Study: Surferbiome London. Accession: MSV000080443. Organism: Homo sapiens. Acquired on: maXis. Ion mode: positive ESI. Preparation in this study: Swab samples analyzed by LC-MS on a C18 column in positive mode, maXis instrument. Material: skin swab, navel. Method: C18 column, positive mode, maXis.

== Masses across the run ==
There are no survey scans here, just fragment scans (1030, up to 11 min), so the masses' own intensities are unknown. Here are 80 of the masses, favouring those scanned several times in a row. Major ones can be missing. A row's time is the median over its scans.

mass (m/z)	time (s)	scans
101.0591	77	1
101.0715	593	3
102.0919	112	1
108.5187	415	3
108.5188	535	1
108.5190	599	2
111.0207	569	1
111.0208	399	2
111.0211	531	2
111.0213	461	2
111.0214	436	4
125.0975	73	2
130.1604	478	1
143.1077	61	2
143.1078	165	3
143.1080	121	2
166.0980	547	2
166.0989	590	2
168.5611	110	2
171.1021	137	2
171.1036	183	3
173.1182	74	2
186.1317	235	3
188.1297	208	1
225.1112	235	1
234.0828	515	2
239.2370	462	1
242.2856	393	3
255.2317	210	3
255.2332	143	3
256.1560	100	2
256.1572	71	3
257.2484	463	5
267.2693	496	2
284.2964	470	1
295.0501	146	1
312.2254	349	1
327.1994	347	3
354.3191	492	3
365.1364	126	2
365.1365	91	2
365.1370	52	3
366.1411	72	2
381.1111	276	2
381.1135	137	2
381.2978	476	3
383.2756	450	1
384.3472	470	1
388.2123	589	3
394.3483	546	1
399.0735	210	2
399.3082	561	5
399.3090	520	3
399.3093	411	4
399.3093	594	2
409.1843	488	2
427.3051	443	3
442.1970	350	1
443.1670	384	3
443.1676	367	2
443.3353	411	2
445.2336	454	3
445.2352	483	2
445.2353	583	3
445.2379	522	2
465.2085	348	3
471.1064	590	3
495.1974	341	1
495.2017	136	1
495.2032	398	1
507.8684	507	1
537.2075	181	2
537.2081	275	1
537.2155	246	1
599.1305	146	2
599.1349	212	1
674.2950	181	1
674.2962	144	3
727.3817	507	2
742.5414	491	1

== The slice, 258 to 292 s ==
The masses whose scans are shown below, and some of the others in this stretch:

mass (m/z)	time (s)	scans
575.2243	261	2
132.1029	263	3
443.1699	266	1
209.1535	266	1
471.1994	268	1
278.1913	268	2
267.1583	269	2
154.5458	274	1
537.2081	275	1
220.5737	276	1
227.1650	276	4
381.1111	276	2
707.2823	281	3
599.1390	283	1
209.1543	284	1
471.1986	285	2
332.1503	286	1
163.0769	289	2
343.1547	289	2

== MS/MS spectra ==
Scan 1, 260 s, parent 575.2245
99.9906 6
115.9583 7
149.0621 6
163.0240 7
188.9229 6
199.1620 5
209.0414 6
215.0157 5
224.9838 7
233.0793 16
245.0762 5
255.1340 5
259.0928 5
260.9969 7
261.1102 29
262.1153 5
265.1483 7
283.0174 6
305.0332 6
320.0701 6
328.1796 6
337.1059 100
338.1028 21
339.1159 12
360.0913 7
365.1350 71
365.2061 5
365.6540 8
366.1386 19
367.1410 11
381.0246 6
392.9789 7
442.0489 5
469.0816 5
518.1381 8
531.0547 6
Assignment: Ranked ion formulas (unconfirmed): C28H35N2O11+, score 0.09.

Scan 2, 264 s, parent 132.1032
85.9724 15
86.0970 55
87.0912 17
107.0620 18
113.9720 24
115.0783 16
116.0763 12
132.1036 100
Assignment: Precursor loses CH2O2 to 86.0970. Low-mass fragments fit 86.0970 C5H12N+. Possible markers: 86.0970 (leucine or isoleucine immonium).

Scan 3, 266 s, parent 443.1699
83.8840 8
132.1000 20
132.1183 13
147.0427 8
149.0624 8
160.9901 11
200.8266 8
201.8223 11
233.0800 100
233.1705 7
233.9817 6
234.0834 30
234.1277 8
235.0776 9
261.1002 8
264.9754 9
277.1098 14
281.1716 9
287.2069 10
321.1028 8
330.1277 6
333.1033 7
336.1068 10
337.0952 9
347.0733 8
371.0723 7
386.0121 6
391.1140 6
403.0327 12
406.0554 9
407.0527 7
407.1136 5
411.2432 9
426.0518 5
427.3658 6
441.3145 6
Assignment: Tentative composition C22H28NaO8+. A better scan would help confirm this.

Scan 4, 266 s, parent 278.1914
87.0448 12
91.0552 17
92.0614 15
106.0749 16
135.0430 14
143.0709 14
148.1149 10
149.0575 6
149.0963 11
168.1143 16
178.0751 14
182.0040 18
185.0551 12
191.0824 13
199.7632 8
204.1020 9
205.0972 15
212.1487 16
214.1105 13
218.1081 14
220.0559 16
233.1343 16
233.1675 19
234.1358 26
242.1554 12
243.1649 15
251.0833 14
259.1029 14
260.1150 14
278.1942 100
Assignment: Precursor loses CH3NO to 233.1675.

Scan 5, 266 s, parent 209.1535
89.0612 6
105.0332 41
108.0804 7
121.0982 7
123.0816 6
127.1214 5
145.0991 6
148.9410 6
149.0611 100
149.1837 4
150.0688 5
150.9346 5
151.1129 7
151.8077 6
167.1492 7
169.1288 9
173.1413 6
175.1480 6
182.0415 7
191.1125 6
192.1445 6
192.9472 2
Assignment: Tentative composition C13H21O2+. A better scan would help confirm this. Some main peaks are unassigned, so the spectrum may be mixed.

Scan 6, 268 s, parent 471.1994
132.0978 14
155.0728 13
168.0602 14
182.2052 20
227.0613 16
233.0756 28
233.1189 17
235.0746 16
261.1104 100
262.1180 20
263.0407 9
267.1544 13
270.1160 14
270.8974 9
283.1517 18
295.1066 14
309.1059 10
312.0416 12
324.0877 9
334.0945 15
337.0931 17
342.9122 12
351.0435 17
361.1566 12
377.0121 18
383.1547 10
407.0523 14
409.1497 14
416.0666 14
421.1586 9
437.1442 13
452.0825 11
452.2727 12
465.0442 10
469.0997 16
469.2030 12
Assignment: Tentative composition C24H32NaO8+. A better scan would help confirm this. Some main peaks are unassigned, so the spectrum may be mixed.

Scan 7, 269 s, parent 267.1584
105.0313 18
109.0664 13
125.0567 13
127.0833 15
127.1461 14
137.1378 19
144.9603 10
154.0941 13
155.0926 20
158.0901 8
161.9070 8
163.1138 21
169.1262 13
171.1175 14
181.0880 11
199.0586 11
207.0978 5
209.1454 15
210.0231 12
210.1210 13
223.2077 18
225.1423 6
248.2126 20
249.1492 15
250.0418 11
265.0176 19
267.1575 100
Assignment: Tentative composition C15H23O4+. A better scan would help confirm this. Some main peaks are unassigned, so the spectrum may be mixed.

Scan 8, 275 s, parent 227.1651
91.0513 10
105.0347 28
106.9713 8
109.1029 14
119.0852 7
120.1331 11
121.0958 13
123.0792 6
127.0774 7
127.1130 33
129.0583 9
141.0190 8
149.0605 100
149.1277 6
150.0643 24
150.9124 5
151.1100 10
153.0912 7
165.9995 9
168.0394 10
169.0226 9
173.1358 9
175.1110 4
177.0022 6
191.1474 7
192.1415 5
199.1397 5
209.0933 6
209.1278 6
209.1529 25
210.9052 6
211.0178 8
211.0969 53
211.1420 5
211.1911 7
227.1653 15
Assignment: Precursor loses H2O to 209.1529. Tentative composition C13H23O3+. A better scan would help confirm this. Some main peaks are unassigned, so the spectrum may be mixed.

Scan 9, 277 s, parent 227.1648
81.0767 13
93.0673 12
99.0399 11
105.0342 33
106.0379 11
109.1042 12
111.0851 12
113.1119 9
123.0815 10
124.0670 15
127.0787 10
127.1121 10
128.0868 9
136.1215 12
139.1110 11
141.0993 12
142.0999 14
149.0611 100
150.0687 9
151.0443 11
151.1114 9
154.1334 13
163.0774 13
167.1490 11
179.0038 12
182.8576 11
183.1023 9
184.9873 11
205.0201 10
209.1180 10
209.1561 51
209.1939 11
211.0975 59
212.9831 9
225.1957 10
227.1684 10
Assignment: Tentative composition C13H23O3+. A better scan would help confirm this. Some main peaks are unassigned, so the spectrum may be mixed.

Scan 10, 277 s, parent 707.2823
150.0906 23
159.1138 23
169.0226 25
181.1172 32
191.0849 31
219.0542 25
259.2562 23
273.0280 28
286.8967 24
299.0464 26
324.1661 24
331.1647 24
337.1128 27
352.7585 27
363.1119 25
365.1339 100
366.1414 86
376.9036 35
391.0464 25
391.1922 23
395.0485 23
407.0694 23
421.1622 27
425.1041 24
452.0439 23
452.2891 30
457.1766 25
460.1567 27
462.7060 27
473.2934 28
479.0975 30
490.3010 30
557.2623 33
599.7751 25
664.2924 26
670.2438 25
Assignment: Tentative composition C40H44NaO10+. This ion alone may not settle the call.

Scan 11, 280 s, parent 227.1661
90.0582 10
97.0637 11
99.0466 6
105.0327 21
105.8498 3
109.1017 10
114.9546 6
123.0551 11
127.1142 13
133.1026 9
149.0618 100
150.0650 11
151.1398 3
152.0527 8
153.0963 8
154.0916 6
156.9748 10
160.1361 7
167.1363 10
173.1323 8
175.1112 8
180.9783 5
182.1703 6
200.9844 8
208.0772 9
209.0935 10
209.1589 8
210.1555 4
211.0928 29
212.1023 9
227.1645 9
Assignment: Low-mass fragments fit 173.1323 C13H17+, 109.1017 C8H13+.

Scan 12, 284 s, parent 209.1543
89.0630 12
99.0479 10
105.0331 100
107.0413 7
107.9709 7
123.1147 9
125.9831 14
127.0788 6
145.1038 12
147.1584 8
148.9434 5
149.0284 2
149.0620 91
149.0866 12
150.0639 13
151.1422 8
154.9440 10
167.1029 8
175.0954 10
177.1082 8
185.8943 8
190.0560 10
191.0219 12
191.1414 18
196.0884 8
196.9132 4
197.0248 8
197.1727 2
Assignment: Fragment formulas: 191.1414 C13H19O+, 105.0331 C7H5O+. Tentative composition C13H21O2+. Some main peaks are unassigned, so the spectrum may be mixed.

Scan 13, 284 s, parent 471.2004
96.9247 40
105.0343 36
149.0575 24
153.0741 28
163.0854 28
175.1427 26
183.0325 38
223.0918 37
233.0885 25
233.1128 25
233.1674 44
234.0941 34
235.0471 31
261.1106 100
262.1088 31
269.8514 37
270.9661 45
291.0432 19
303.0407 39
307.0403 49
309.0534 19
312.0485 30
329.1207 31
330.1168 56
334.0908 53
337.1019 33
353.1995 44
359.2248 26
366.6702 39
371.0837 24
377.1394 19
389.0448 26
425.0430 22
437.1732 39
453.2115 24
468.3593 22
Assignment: Tentative composition C24H32NaO8+. A better scan would help confirm this. Some main peaks are unassigned, so the spectrum may be mixed.

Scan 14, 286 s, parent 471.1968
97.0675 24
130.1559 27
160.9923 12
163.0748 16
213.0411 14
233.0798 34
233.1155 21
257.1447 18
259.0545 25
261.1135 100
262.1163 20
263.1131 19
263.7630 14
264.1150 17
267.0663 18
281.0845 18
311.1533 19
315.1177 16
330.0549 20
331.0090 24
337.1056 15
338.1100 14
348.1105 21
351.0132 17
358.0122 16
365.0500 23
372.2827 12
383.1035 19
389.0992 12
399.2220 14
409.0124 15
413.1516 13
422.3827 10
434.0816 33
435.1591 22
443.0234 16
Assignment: Tentative composition C24H32NaO8+. A better scan would help confirm this. Some main peaks are unassigned, so the spectrum may be mixed.

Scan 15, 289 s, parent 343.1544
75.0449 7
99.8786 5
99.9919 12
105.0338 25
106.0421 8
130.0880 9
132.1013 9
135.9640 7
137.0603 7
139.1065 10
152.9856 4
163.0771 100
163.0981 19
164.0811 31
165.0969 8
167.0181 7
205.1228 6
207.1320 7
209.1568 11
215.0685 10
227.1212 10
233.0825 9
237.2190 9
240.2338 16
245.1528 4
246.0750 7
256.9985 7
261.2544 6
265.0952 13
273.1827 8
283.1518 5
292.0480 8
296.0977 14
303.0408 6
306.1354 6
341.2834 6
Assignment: Composition C20H23O5+; not identified further. Some main peaks are unassigned, so the spectrum may be mixed.

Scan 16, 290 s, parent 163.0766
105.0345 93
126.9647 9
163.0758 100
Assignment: Composition C10H11O2+; not identified further. A better scan would help confirm this.

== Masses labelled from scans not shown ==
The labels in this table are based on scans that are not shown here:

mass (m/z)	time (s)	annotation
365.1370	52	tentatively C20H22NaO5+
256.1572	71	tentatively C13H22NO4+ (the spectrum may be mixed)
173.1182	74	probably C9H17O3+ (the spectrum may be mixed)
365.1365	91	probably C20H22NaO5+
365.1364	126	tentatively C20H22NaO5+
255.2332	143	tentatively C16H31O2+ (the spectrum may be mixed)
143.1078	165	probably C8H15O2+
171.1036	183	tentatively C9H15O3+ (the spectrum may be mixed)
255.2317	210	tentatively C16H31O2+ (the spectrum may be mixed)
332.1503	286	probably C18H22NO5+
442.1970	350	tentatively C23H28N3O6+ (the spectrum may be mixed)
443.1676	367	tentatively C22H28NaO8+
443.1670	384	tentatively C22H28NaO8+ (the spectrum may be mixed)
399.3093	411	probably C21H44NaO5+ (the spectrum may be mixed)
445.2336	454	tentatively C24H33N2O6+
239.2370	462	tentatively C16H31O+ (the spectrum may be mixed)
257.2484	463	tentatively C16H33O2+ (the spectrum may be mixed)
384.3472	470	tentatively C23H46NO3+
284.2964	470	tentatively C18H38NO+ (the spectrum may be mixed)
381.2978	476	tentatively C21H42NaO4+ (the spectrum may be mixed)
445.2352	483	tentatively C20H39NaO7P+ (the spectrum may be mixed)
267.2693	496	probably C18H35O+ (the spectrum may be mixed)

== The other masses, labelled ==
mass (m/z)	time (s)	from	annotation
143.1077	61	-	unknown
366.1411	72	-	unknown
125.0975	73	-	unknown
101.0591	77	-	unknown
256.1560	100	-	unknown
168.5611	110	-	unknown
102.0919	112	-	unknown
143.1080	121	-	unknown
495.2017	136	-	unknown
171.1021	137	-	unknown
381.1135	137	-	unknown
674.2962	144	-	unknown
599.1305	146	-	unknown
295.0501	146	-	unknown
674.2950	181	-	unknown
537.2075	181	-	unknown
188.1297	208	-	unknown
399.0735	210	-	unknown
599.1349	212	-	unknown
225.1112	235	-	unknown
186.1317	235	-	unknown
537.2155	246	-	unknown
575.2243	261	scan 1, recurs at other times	unknown (perhaps background, or a peak's tail)
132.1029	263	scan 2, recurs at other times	unknown (perhaps background, or a peak's tail)
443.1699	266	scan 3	tentatively C22H28NaO8+
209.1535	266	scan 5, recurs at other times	tentatively C13H21O2+ (the spectrum may be mixed) (perhaps background, or a peak's tail)
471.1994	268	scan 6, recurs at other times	tentatively C24H32NaO8+ (the spectrum may be mixed) (perhaps background, or a peak's tail)
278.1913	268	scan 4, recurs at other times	unknown (perhaps background, or a peak's tail)
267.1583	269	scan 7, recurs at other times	tentatively C15H23O4+ (the spectrum may be mixed) (perhaps background, or a peak's tail)
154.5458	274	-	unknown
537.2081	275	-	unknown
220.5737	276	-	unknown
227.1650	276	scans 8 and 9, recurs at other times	tentatively C13H23O3+ (the spectrum may be mixed) (perhaps background, or a peak's tail)
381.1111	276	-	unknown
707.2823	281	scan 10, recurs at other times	tentatively C40H44NaO10+ (perhaps background, or a peak's tail)
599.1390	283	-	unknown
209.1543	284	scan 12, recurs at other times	tentatively C13H21O2+ (the spectrum may be mixed) (perhaps background, or a peak's tail)
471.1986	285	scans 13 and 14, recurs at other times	tentatively C24H32NaO8+ (the spectrum may be mixed) (perhaps background, or a peak's tail)
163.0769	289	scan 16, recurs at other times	probably C10H11O2+ (perhaps background, or a peak's tail)
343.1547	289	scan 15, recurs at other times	probably C20H23O5+ (the spectrum may be mixed) (perhaps background, or a peak's tail)
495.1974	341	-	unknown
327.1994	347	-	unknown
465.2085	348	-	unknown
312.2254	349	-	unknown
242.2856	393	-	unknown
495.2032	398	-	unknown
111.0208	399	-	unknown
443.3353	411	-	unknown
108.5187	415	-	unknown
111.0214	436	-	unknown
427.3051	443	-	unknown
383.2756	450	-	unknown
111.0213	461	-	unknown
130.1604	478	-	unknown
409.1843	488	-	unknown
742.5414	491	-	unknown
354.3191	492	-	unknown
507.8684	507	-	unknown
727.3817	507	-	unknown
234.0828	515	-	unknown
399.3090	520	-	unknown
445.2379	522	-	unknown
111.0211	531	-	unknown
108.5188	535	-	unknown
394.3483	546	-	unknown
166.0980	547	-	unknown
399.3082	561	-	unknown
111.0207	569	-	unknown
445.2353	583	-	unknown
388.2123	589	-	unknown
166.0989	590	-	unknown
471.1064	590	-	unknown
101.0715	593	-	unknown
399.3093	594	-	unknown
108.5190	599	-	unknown